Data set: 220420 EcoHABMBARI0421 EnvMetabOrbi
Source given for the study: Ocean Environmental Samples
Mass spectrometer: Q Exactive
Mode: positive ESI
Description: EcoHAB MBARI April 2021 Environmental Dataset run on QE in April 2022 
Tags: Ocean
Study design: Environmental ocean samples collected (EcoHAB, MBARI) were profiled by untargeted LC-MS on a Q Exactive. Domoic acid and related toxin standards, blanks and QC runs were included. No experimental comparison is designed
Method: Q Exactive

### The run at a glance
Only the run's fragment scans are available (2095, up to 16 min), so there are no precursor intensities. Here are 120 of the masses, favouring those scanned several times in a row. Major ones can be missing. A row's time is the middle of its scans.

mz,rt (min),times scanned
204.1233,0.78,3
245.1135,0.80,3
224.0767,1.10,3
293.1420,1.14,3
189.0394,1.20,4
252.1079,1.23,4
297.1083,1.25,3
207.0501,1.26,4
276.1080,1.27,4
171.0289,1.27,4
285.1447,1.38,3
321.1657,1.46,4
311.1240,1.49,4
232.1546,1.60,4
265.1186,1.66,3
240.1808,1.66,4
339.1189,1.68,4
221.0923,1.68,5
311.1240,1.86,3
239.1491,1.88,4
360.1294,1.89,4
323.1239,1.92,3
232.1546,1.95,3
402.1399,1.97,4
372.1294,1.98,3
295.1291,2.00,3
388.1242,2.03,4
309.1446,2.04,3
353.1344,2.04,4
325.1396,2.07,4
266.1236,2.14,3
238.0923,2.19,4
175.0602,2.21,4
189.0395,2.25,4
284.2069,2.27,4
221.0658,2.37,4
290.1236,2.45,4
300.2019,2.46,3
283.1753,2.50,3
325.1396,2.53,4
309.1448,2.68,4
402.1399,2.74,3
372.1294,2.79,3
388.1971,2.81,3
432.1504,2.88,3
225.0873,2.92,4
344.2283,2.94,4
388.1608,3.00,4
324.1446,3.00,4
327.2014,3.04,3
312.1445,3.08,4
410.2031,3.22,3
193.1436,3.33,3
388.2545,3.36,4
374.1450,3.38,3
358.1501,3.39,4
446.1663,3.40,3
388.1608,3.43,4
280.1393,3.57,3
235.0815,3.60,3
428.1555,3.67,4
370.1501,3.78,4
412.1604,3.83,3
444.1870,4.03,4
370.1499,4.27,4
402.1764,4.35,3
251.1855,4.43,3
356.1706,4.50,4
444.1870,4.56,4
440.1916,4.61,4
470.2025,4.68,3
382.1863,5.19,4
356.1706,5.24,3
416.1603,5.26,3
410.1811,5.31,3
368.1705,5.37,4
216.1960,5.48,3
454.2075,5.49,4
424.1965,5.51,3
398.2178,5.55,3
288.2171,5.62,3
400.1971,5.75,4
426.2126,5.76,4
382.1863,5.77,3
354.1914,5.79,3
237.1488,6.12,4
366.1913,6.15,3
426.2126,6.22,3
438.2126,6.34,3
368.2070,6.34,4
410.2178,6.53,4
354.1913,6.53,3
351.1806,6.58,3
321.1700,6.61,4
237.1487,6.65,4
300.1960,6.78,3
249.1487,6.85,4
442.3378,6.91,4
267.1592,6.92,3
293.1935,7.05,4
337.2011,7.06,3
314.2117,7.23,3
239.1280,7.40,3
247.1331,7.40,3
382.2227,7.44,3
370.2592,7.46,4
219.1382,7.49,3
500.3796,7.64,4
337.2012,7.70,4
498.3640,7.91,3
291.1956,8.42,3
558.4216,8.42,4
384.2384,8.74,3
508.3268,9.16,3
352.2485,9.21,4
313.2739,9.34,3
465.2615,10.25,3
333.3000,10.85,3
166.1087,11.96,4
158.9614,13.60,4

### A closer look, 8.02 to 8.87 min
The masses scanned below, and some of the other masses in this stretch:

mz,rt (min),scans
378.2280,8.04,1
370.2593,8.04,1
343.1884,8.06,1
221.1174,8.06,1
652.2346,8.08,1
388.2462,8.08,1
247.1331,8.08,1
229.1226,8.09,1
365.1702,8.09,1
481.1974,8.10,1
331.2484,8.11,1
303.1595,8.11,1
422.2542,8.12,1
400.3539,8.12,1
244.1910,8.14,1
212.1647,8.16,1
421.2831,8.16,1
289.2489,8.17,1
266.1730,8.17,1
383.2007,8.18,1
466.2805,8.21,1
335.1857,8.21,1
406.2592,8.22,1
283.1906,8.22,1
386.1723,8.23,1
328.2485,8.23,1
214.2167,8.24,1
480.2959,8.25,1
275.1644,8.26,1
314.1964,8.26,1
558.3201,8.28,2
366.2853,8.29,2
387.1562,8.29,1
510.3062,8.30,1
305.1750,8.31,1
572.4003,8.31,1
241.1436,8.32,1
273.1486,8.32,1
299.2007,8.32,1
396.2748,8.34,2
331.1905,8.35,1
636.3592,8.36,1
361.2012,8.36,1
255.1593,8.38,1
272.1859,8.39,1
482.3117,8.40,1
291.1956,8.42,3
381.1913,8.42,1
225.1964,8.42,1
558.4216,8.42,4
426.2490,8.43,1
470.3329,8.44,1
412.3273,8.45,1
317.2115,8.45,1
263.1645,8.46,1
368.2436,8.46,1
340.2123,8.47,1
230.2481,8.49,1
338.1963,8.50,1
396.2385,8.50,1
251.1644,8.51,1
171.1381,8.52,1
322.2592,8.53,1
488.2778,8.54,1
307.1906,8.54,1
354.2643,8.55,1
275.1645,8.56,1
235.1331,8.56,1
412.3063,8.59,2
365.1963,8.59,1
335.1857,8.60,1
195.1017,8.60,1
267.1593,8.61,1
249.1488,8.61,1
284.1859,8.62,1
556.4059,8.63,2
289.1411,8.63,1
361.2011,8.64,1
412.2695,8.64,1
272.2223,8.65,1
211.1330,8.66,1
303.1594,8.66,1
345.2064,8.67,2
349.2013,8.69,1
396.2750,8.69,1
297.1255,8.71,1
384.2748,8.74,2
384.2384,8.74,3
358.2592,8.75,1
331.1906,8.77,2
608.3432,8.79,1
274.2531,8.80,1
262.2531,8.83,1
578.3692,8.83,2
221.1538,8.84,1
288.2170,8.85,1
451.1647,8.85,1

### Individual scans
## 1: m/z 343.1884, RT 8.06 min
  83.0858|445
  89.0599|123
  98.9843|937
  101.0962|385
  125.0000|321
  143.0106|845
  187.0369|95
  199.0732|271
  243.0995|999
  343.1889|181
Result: [M+H]+ of C14H31O7P; best candidate, uncertain: bis(2-butoxyethyl) 2-hydroxyethyl phosphate, CCCCOCCOP(=O)(OCCO)OCCOCCCC. Class: Organic phosphoric acids and derivatives.
Candidates for C14H31O7P [M+H]+, with the chance of each:
  bis(2-butoxyethyl) 2-hydroxyethyl phosphate, CCCCOCCOP(=O)(OCCO)OCCOCCCC, p=0.63
  CCCCOCCOCCOP(=O)(O)OCCOCCCC (in silico), p=0.05
  not listed, p=0.32
Peak formulas, by exact mass:
  83.0858: C6H11+
  89.0599: C4H9O2+
  98.9843: H4O4P+
  101.0962: C6H13O+
  125.0000: C2H6O4P+
  143.0106: C2H8O5P+
  187.0369: C4H12O6P+
  199.0732: C6H16O5P+
  243.0995: C8H20O6P+
  343.1889: C14H32O7P+ (precursor)

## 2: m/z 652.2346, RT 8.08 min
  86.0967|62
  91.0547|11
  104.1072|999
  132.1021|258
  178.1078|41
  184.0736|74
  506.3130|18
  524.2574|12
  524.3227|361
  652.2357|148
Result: Fragments with one fitting formula: 132.1021 C6H14NO2+, 104.1072 C5H14NO+, 86.0967 C5H12N+. Often a marker: 104.1072 (choline); isomers are possible.

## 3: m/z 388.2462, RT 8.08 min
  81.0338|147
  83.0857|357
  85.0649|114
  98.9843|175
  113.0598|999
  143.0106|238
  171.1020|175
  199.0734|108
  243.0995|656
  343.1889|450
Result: Ion C16H39NO7P+, likely [M+NH4]+ of C16H35O7P; structure open. A better scan would help confirm this.
Peak formulas, by exact mass:
  81.0338: C5H5O+
  83.0857: C6H11+
  85.0649: C5H9O+
  98.9843: H4O4P+
  113.0598: C6H9O2+
  143.0106: C2H8O5P+
  171.1020: C9H15O3+
  199.0734: C6H16O5P+
  243.0995: C8H20O6P+
  343.1889: C14H32O7P+

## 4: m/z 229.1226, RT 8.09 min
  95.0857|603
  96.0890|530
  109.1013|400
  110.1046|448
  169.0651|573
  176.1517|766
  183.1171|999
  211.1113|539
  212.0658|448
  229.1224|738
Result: Ion C15H17O2+, likely [M+H]+ of C15H16O2; structure open.
Peak formulas, by exact mass:
  95.0857: C7H11+
  109.1013: C8H13+
  169.0651: C12H9O+
  183.1171: C14H15+
  211.1113: C15H15O+
  229.1224: C15H17O2+ (precursor)

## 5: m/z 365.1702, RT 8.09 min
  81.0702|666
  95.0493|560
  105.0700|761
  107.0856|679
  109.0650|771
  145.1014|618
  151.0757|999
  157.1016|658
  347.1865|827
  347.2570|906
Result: Appears at about the same time as scan 1, and together they fit one molecule, C14H31O7P, as [M+H]+ there and [M+Na]+ here. [M+Na]+ of C14H31O7P; best candidate, uncertain: bis(2-butoxyethyl) 2-hydroxyethyl phosphate, CCCCOCCOP(=O)(OCCO)OCCOCCCC. Class: Organic phosphoric acids and derivatives. Another ion of the same compound would help confirm this.
Peak formulas, by exact mass:
  81.0702: C6H9+
  95.0493: C6H7O+
  105.0700: C8H9+
  107.0856: C8H11+
  109.0650: C7H9O+
  145.1014: C11H13+
  151.0757: C9H11O2+
  157.1016: C12H13+

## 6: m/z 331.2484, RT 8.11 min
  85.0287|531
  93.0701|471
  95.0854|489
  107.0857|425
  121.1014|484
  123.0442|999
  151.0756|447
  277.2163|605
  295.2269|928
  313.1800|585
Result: Ion C18H35O5+, likely [M+H]+ of C18H34O5; structure open. A better scan would help confirm this.
Peak formulas, by exact mass:
  85.0287: C4H5O2+
  93.0701: C7H9+
  95.0854: C7H11+
  107.0857: C8H11+
  121.1014: C9H13+
  123.0442: C7H7O2+
  151.0756: C9H11O2+
  277.2163: C18H29O2+
  295.2269: C18H31O3+

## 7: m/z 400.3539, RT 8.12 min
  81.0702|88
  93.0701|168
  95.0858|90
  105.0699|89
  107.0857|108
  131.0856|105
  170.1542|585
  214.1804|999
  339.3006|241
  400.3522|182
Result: Ion C22H46N3O3+, likely [M+H]+ of C22H45N3O3; structure open.
Candidates for C22H45N3O3 [M+H]+, with the chance of each:
  CCCCCCCC(=O)NCCN(CCO)CCNC(=O)CCCCCCC, p=0.25
  not listed, p=0.75
Peak formulas, by exact mass:
  81.0702: C6H9+
  93.0701: C7H9+
  95.0858: C7H11+
  105.0699: C8H9+
  107.0857: C8H11+
  131.0856: C10H11+
  170.1542: C10H20NO+
  214.1804: C12H24NO2+
  339.3006: C20H39N2O2+
  400.3522: C22H46N3O3+ (precursor)

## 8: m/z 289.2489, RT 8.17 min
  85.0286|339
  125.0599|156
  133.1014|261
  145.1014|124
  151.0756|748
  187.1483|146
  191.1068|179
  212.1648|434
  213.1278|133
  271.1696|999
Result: Ion formula probably C15H33N2O3+. A better scan would help confirm this.
Peak formulas, by exact mass:
  85.0286: C4H5O2+
  125.0599: C7H9O2+
  133.1014: C10H13+
  145.1014: C11H13+
  151.0756: C9H11O2+
  212.1648: C12H22NO2+

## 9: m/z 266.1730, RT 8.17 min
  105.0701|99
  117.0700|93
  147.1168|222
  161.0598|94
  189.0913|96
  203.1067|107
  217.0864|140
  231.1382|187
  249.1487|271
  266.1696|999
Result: Unknown.

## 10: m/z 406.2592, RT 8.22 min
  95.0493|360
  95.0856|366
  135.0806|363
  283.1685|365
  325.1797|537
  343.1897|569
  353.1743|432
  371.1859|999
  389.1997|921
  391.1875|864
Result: Ion formula probably C23H36NO5+.
Candidates for C23H32O5 [M+NH4]+, with the chance of each:
  Bimatoprost Acid, O=C(O)CCCC=CCC1C(O)CC(O)C1C=CC(O)CCc1ccccc1, p=0.16
  not listed, p=0.84
Peak formulas, by exact mass:
  95.0493: C6H7O+
  95.0856: C7H11+
  135.0806: C9H11O+
  325.1797: C21H25O3+

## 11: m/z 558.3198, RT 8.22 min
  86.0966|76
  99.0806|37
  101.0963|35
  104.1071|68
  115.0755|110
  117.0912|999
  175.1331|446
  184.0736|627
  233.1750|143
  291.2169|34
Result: Tentatively the lipid LPC 20:5;O (C28H48NO8P, [M+H]+).
Peak formulas, by exact mass:
  86.0966: C5H12N+
  104.1071: C5H14NO+
  115.0755: C6H11O2+
  117.0912: C6H13O2+
  175.1331: C9H19O3+
  184.0736: C5H15NO4P+
  233.1750: C12H25O4+

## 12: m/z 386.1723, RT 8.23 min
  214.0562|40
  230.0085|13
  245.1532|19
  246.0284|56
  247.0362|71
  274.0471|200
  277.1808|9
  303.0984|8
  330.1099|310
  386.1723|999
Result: Ion formula probably C21H28N3S2+.
Peak formulas, by exact mass:
  214.0562: C12H10N2S+•
  246.0284: C12H10N2S2+•
  247.0362: C12H11N2S2+
  274.0471: C13H12N3S2+
  330.1099: C17H20N3S2+
  386.1723: C21H28N3S2+ (precursor)

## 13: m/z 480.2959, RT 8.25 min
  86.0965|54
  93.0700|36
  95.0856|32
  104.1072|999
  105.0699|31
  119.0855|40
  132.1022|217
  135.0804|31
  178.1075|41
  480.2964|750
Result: Ion formula probably C26H42NO7+. A better scan would help confirm this.
Candidates for C26H38O7 [M+NH4]+, with the chance of each:
  COC1=C(OC)C(OC(C)=O)C(CC=C(C)CCC=C(C)CC2CC(C)C(=O)O2)C(C)C1=O, p=0.14
  not listed, p=0.86
Peak formulas, by exact mass:
  86.0965: C5H12N+
  104.1072: C5H14NO+
  132.1022: C6H14NO2+
  178.1075: C7H16NO4+
  480.2964: C26H42NO7+ (precursor)

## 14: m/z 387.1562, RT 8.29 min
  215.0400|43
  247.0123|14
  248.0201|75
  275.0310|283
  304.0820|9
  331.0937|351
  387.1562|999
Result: Ion formula probably C21H27N2OS2+.
Peak formulas, by exact mass:
  215.0400: C12H9NOS+•
  248.0201: C12H10NOS2+
  275.0310: C13H11N2OS2+
  331.0937: C17H19N2OS2+
  387.1562: C21H27N2OS2+ (precursor)

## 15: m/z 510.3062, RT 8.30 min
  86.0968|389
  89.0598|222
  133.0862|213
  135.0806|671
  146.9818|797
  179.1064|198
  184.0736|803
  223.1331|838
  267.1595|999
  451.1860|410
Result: Ranked ion formulas (unconfirmed): C27H44NO8+, score 0.52. Under C27H44NO8+: fragment formulas: 267.1595 C15H23O4+, 223.1331 C13H19O3+, 179.1064 C11H15O2+, 135.0806 C9H11O+, 86.0968 C5H12N+.

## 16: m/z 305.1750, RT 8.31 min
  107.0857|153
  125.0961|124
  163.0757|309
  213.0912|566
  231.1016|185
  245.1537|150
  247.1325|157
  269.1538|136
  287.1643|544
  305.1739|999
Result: Composition C18H25O4+; not identified further.
Peak formulas, by exact mass:
  107.0857: C8H11+
  125.0961: C8H13O+
  163.0757: C10H11O2+
  231.1016: C14H15O3+
  245.1537: C16H21O2+
  247.1325: C15H19O3+
  269.1538: C18H21O2+
  287.1643: C18H23O3+
  305.1739: C18H25O4+ (precursor)

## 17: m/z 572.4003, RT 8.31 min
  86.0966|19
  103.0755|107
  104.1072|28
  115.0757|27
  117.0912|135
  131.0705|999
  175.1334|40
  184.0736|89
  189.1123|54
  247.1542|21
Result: Ion C27H58NO11+, likely [M+NH4]+ of C27H54O11; structure open.
Candidates for C27H54O11 [M+NH4]+, with the chance of each:
  CC(O)COC(C)COC(C)COC(C)COC(C)COC(C)COC(C)COC(C)COC(C)C(=O)O (in silico), p=0.21
  CC(O)COC(C)COC(C)COC(C)C(=O)OC(C)COC(C)COC(C)COC(C)COC(C)CO, p=0.06
  CC(O)COC(C)COC(C)COC(C)COC(C)COC(C)COC(C)COC(C)COCCC(=O)O, p=0.04
  not listed, p=0.69
Peak formulas, by exact mass:
  103.0755: C5H11O2+
  117.0912: C6H13O2+
  131.0705: C6H11O3+
  175.1334: C9H19O3+
  189.1123: C9H17O4+

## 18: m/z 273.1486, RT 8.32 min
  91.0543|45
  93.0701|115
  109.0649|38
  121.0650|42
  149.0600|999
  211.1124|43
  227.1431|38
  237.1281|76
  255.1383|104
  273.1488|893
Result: Composition C17H21O3+; not identified further.
Peak formulas, by exact mass:
  91.0543: C7H7+
  93.0701: C7H9+
  121.0650: C8H9O+
  149.0600: C9H9O2+
  211.1124: C15H15O+
  237.1281: C17H17O+
  255.1383: C17H19O2+
  273.1488: C17H21O3+ (precursor)

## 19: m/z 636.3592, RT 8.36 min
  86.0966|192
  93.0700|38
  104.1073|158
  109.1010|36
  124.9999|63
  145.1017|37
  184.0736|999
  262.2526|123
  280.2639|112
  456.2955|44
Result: Fragments with one fitting formula: 104.1073 C5H14NO+, 86.0966 C5H12N+. Often a marker: 104.1073 (choline); isomers are possible.

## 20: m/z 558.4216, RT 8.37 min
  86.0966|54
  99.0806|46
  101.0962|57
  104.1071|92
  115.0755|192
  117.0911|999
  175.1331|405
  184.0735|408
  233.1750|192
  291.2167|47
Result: Fragments with one fitting formula: 117.0911 C6H13O2+, 115.0755 C6H11O2+, 104.1071 C5H14NO+, 101.0962 C6H13O+, 86.0966 C5H12N+.

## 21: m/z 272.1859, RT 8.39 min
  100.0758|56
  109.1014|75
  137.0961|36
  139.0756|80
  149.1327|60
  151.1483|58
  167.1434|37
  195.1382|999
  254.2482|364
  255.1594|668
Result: Ion C14H26NO4+, likely [M+NH4]+ of C14H22O4; structure open.
Peak formulas, by exact mass:
  109.1014: C8H13+
  139.0756: C8H11O2+
  149.1327: C11H17+
  151.1483: C11H19+
  195.1382: C12H19O2+
  255.1594: C14H23O4+

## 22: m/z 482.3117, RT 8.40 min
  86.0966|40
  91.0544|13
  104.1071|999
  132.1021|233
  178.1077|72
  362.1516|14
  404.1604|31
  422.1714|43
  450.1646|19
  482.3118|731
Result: Ion formula probably C26H44NO7+. A better scan would help confirm this.
Peak formulas, by exact mass:
  104.1071: C5H14NO+
  132.1021: C6H14NO2+
  178.1077: C7H16NO4+
  482.3118: C26H44NO7+ (precursor)

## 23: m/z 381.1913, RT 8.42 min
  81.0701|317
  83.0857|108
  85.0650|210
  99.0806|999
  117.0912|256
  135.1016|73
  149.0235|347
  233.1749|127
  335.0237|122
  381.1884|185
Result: Ion formula probably C20H29O7+.
Peak formulas, by exact mass:
  81.0701: C6H9+
  83.0857: C6H11+
  85.0650: C5H9O+
  99.0806: C6H11O+
  117.0912: C6H13O2+
  135.1016: C6H15O3+
  149.0235: C8H5O3+
  233.1749: C12H25O4+
  381.1884: C20H29O7+ (precursor)

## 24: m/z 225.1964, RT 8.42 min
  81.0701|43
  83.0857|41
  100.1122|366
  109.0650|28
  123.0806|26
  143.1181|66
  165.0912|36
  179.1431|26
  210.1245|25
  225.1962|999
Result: Likely Dicyclohexylurea, O=C(NC1CCCCC1)NC1CCCCC1 (C13H24N2O, [M+H]+). Class: Organic carbonic acids and derivatives.
Candidates for C13H24N2O [M+H]+, with the chance of each:
  Dicyclohexylurea, O=C(NC1CCCCC1)NC1CCCCC1, p=0.90
  not listed, p=0.10
Peak formulas, by exact mass:
  81.0701: C6H9+
  83.0857: C6H11+ (piece *C1CCCCC1)
  100.1122: C6H14N+ (piece *NC1CCCCC1)
  109.0650: C7H9O+
  123.0806: C8H11O+
  143.1181: C7H15N2O+ (piece *NC(=O)NC1CCCCC1)
  179.1431: C12H19O+
  225.1962: C13H25N2O+ (precursor)

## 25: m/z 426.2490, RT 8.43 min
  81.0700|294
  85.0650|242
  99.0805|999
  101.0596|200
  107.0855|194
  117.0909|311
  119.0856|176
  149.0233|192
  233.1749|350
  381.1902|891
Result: Ion C22H36NO7+, likely [M+NH4]+ of C22H32O7; structure open.
Candidates for C22H32O7 [M+NH4]+, with the chance of each:
  CC(=O)OC1C(O)C2C(C)C3=CC(=O)OC3(O)CC2C2(C)CCCC(C)(CO)C12, p=0.20
  not listed, p=0.80
Peak formulas, by exact mass:
  81.0700: C6H9+
  85.0650: C5H9O+
  99.0805: C6H11O+
  101.0596: C5H9O2+
  107.0855: C8H11+
  117.0909: C6H13O2+
  119.0856: C9H11+
  149.0233: C8H5O3+
  233.1749: C12H25O4+
  381.1902: C20H29O7+

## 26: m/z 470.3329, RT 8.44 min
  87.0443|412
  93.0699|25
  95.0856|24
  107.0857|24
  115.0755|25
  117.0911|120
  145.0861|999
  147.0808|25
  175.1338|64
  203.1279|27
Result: Ion C22H48NO9+, likely [M+NH4]+ of C22H44O9; structure open.
Peak formulas, by exact mass:
  87.0443: C4H7O2+
  117.0911: C6H13O2+
  145.0861: C7H13O3+
  175.1338: C9H19O3+

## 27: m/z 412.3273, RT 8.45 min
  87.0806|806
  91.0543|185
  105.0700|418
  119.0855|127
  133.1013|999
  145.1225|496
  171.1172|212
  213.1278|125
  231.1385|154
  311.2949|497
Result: Ion C20H46NO7+, likely [M+NH4]+ of C20H42O7; structure open. Class: Organooxygen compounds. A better scan would help confirm this.
Candidates for C20H42O7 [M+NH4]+, with the chance of each:
  CCOCC(C)OCC(C)OCC(C)OCC(C)OCC(C)OCC(C)O, p=0.34
  CCOC(C)COC(C)COC(C)COC(C)COC(C)COC(C)CO, p=0.05
  not listed, p=0.61
Peak formulas, by exact mass:
  87.0806: C5H11O+
  91.0543: C7H7+
  105.0700: C8H9+
  119.0855: C9H11+
  133.1013: C10H13+
  145.1225: C8H17O2+
  171.1172: C13H15+

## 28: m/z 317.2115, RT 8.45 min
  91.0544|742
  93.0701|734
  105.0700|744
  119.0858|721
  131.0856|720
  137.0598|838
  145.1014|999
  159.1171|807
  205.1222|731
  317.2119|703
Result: Ion C20H29O3+, likely [M+H]+ of C20H28O3; structure open.
Candidates for C20H28O3 [M+H]+, with the chance of each:
  CC(C)c1ccc2c(c1)C(O)CC1C(C)(C(=O)O)CCCC21C, p=0.06
  CCC=CC=COC=CC=CCC=CCC=CCCCC(=O)O, p=0.05
  not listed, p=0.89
Peak formulas, by exact mass:
  91.0544: C7H7+
  93.0701: C7H9+
  105.0700: C8H9+
  119.0858: C9H11+
  131.0856: C10H11+
  137.0598: C8H9O2+
  145.1014: C11H13+
  159.1171: C12H15+
  205.1222: C13H17O2+
  317.2119: C20H29O3+ (precursor)

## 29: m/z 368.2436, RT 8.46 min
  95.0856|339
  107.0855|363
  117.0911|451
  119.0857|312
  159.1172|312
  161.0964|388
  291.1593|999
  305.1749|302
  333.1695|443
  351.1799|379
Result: Composition C20H34NO5+; not identified further.
Peak formulas, by exact mass:
  95.0856: C7H11+
  107.0855: C8H11+
  117.0911: C6H13O2+
  119.0857: C9H11+
  159.1172: C12H15+
  161.0964: C11H13O+
  291.1593: C17H23O4+
  305.1749: C18H25O4+

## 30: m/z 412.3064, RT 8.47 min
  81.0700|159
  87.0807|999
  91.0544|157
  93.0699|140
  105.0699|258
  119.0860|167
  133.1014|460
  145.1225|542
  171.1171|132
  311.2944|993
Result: Ion C23H42NO5+, likely [M+NH4]+ of C23H38O5; structure open.
Peak formulas, by exact mass:
  81.0700: C6H9+
  87.0807: C5H11O+
  91.0544: C7H7+
  93.0699: C7H9+
  105.0699: C8H9+
  119.0860: C9H11+
  133.1014: C10H13+
  145.1225: C8H17O2+
  171.1171: C13H15+
  311.2944: C20H39O2+

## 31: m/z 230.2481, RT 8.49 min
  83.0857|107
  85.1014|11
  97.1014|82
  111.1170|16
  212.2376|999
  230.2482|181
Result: Ion C14H32NO+, likely [M+H]+ of C14H31NO; structure open.
Peak formulas, by exact mass:
  83.0857: C6H11+
  97.1014: C7H13+
  212.2376: C14H30N+
  230.2482: C14H32NO+ (precursor)

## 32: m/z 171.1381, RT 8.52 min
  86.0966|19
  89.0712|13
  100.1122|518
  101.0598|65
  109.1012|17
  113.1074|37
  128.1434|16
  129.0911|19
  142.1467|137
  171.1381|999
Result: Ion C10H19O2+, likely [M+H]+ of C10H18O2; structure open.

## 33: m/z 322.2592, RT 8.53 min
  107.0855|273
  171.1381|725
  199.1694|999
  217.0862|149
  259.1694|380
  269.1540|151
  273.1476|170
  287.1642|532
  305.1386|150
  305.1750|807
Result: Ion C16H36NO5+, likely [M+NH4]+ of C16H32O5; structure open. Much of the strong signal is not assigned to this ion.

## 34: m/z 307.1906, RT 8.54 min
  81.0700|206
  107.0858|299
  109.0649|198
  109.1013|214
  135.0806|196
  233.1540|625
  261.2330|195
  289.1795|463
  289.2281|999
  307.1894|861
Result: Composition C18H27O4+; not identified further.
Peak formulas, by exact mass:
  81.0700: C6H9+
  107.0858: C8H11+
  109.0649: C7H9O+
  109.1013: C8H13+
  135.0806: C9H11O+
  233.1540: C15H21O2+
  289.1795: C18H25O3+
  307.1894: C18H27O4+ (precursor)

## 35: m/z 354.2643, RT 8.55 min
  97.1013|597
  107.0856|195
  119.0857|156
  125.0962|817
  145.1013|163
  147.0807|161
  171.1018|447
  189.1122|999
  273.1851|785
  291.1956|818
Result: Ion C20H36NO4+, likely [M+NH4]+ of C20H32O4; structure open.
Peak formulas, by exact mass:
  97.1013: C7H13+
  107.0856: C8H11+
  119.0857: C9H11+
  125.0962: C8H13O+
  145.1013: C11H13+
  147.0807: C10H11O+
  171.1018: C9H15O3+
  189.1122: C9H17O4+
  273.1851: C18H25O2+
  291.1956: C18H27O3+

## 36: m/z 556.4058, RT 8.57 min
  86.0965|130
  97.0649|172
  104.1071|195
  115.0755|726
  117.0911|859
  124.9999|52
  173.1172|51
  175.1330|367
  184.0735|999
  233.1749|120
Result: Fragments with one fitting formula: 173.1172 C9H17O3+, 117.0911 C6H13O2+, 115.0755 C6H11O2+, 104.1071 C5H14NO+, 97.0649 C6H9O+, 86.0965 C5H12N+. Often a marker: 104.1071 (choline); isomers are possible.

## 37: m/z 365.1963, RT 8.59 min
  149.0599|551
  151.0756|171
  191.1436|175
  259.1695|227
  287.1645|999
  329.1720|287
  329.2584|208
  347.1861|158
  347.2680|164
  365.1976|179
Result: Ion C20H29O6+, likely [M+H]+ of C20H28O6; structure open.
Candidates for C20H28O6 [M+H]+, with the chance of each:
  CC(=O)OC1CCC(C)(C)C2(O)C(O)C3C(=O)C4=C(CC3CC12)OCC4, p=0.10
  COC(=O)C1(C)CCCC2(C)C1CCC1(O)OC12CCC1=CCOC1=O, p=0.04
  not listed, p=0.86
Peak formulas, by exact mass:
  149.0599: C9H9O2+
  151.0756: C9H11O2+
  191.1436: C13H19O+
  259.1695: C17H23O2+
  287.1645: C18H23O3+
  347.1861: C20H27O5+
  365.1976: C20H29O6+ (precursor)

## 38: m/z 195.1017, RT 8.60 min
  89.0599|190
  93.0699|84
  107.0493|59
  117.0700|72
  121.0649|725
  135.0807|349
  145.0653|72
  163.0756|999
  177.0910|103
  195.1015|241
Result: Ion C11H15O3+, likely [M+H]+ of C11H14O3; structure open.
Peak formulas, by exact mass:
  93.0699: C7H9+
  107.0493: C7H7O+
  117.0700: C9H9+
  121.0649: C8H9O+
  135.0807: C9H11O+
  145.0653: C10H9O+
  163.0756: C10H11O2+
  177.0910: C11H13O2+
  195.1015: C11H15O3+ (precursor)

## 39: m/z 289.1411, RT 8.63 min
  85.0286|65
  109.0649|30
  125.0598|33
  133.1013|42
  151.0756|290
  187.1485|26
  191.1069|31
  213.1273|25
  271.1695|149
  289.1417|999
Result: Ion C15H22NaO4+, likely [M+Na]+ of C15H22O4; structure open.
Peak formulas, by exact mass:
  85.0286: C4H5O2+
  109.0649: C7H9O+
  125.0598: C7H9O2+
  133.1013: C10H13+
  151.0756: C9H11O2+
  187.1485: C14H19+
  191.1069: C12H15O2+
  213.1273: C15H17O+
  289.1417: C15H22NaO4+ (precursor)

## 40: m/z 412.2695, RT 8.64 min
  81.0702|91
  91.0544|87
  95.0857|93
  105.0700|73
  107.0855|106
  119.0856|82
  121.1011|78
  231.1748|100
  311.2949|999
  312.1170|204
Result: Ion formula probably C22H38NO6+. Much of the strong signal is not assigned to this ion.

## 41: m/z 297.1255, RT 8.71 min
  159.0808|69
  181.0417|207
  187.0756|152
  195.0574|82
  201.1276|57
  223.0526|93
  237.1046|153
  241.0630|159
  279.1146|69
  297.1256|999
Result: Ion formula probably C16H22ClO3+.
Peak formulas, by exact mass:
  159.0808: C11H11O+
  181.0417: C10H10ClO+
  195.0574: C11H12ClO+
  201.1276: C14H17O+
  223.0526: C12H12ClO2+
  237.1046: C14H18ClO+
  241.0630: C12H14ClO3+
  279.1146: C16H20ClO2+
  297.1256: C16H22ClO3+ (precursor)

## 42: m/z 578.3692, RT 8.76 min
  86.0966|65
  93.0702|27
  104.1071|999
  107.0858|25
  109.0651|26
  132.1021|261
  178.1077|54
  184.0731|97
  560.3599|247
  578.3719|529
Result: Ion formula probably C32H52NO8+.
Peak formulas, by exact mass:
  86.0966: C5H12N+
  104.1071: C5H14NO+
  132.1021: C6H14NO2+
  178.1077: C7H16NO4+
  560.3599: C32H50NO7+
  578.3719: C32H52NO8+ (precursor)

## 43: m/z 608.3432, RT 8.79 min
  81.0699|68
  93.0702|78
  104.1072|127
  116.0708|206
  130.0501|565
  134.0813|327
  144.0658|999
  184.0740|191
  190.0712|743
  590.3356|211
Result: The ion is best explained as C32H50NO10+.
Peak formulas, by exact mass:
  81.0699: C6H9+
  93.0702: C7H9+
  104.1072: C5H14NO+
  116.0708: C5H10NO2+
  130.0501: C5H8NO3+
  134.0813: C5H12NO3+
  144.0658: C6H10NO3+
  190.0712: C7H12NO5+

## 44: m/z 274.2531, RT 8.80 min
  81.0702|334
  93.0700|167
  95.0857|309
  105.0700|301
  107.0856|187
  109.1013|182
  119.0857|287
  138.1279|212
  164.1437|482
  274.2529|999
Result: Composition C19H32N+; not identified further.
Peak formulas, by exact mass:
  81.0702: C6H9+
  93.0700: C7H9+
  95.0857: C7H11+
  105.0700: C8H9+
  107.0856: C8H11+
  109.1013: C8H13+
  119.0857: C9H11+
  138.1279: C9H16N+
  164.1437: C11H18N+
  274.2529: C19H32N+ (precursor)

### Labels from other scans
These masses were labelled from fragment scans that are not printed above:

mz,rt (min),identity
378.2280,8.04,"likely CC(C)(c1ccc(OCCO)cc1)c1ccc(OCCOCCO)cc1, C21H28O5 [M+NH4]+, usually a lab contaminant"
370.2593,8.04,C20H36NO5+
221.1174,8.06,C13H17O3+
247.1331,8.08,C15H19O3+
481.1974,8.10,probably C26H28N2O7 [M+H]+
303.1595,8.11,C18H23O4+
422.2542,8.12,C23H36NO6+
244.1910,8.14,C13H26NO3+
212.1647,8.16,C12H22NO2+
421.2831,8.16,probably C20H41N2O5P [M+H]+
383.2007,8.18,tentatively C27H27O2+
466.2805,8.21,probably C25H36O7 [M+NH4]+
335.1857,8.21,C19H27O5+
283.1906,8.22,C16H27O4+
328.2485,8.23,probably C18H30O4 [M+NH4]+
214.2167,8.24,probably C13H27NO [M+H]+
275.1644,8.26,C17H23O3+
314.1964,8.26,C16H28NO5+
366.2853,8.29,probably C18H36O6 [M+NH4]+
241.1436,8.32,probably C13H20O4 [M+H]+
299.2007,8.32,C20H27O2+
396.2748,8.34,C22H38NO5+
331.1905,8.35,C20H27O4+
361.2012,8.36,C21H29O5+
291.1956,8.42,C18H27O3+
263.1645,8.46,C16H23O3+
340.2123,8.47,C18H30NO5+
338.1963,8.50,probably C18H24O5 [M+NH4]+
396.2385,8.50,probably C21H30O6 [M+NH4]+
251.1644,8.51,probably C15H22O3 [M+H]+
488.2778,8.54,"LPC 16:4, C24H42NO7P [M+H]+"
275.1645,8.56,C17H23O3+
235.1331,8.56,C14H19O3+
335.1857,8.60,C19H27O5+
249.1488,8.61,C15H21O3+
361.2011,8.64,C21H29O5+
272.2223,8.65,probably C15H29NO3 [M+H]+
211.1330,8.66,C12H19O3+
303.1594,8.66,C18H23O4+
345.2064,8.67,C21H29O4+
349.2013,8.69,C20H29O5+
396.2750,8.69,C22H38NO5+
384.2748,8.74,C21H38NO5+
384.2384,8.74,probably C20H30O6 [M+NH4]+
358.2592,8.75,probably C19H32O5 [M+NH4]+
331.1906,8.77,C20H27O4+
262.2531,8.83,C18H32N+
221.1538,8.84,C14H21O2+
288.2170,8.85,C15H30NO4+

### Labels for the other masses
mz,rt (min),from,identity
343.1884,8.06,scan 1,"tentatively bis(2-butoxyethyl) 2-hydroxyethyl phosphate, C14H31O7P [M+H]+, usually a lab contaminant"
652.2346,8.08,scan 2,unknown
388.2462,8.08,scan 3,probably C16H35O7P [M+NH4]+
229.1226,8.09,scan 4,probably C15H16O2 [M+H]+
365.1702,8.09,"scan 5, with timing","probably [M+Na]+ of the molecule that gives 343.1884 (tentatively bis(2-butoxyethyl) 2-hydroxyethyl phosphate), usually a lab contaminant"
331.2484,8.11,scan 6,probably C18H34O5 [M+H]+
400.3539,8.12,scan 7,probably C22H45N3O3 [M+H]+
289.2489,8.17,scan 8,tentatively C15H33N2O3+
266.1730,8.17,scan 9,unknown
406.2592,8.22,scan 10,tentatively C23H36NO5+
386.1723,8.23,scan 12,tentatively C21H28N3S2+
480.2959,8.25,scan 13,tentatively C26H42NO7+
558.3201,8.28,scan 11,"tentatively LPC 20:5;O, C28H48NO8P [M+H]+"
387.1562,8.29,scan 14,tentatively C21H27N2OS2+
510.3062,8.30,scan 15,unknown
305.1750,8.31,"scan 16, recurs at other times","C18H25O4+ (perhaps background, or a peak's tail)"
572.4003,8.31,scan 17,probably C27H54O11 [M+NH4]+
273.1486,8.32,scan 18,C17H21O3+
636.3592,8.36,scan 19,unknown
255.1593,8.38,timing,probably [M+H]+ of the molecule that gives 272.1859 (C14H22O4)
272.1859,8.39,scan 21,probably C14H22O4 [M+NH4]+
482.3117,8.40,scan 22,tentatively C26H44NO7+
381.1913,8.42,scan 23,tentatively C20H29O7+
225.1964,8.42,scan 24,"likely Dicyclohexylurea, C13H24N2O [M+H]+, usually a lab contaminant"
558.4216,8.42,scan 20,unknown
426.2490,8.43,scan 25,probably C22H32O7 [M+NH4]+
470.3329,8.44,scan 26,probably C22H44O9 [M+NH4]+
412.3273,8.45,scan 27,probably C20H42O7 [M+NH4]+
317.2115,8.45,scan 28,probably C20H28O3 [M+H]+
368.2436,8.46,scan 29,C20H34NO5+
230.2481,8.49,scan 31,probably C14H31NO [M+H]+
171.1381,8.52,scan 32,probably C10H18O2 [M+H]+
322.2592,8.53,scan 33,probably C16H32O5 [M+NH4]+ (the spectrum may be mixed)
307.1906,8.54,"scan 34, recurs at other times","C18H27O4+ (perhaps background, or a peak's tail)"
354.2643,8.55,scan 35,probably C20H32O4 [M+NH4]+
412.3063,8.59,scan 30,probably C23H38O5 [M+NH4]+
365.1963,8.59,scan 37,probably C20H28O6 [M+H]+
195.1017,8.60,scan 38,probably C11H14O3 [M+H]+
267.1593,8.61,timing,probably [M+H]+ of the molecule that gives 289.1411 (C15H22O4)
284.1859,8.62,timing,probably [M+NH4]+ of the molecule that gives 289.1411 (C15H22O4)
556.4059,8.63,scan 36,unknown
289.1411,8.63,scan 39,probably C15H22O4 [M+Na]+
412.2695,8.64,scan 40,tentatively C22H38NO6+ (the spectrum may be mixed)
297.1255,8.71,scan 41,tentatively C16H22ClO3+
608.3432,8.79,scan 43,C32H50NO10+
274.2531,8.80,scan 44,C19H32N+
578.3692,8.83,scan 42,tentatively C32H52NO8+
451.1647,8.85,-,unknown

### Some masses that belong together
- At 8.06 min, 2 masses probably come from one molecule, tentatively bis(2-butoxyethyl) 2-hydroxyethyl phosphate (C14H31O7P), usually a lab contaminant: 343.1884 [M+H]+ and 365.1702 [M+Na]+.
- At 8.39 min, 2 masses probably come from one molecule, C14H22O4: 272.1859 [M+NH4]+ and 255.1593 [M+H]+.
- At 8.63 min, 3 masses probably come from one molecule, C15H22O4: 289.1411 [M+Na]+, 267.1593 [M+H]+ and 284.1859 [M+NH4]+.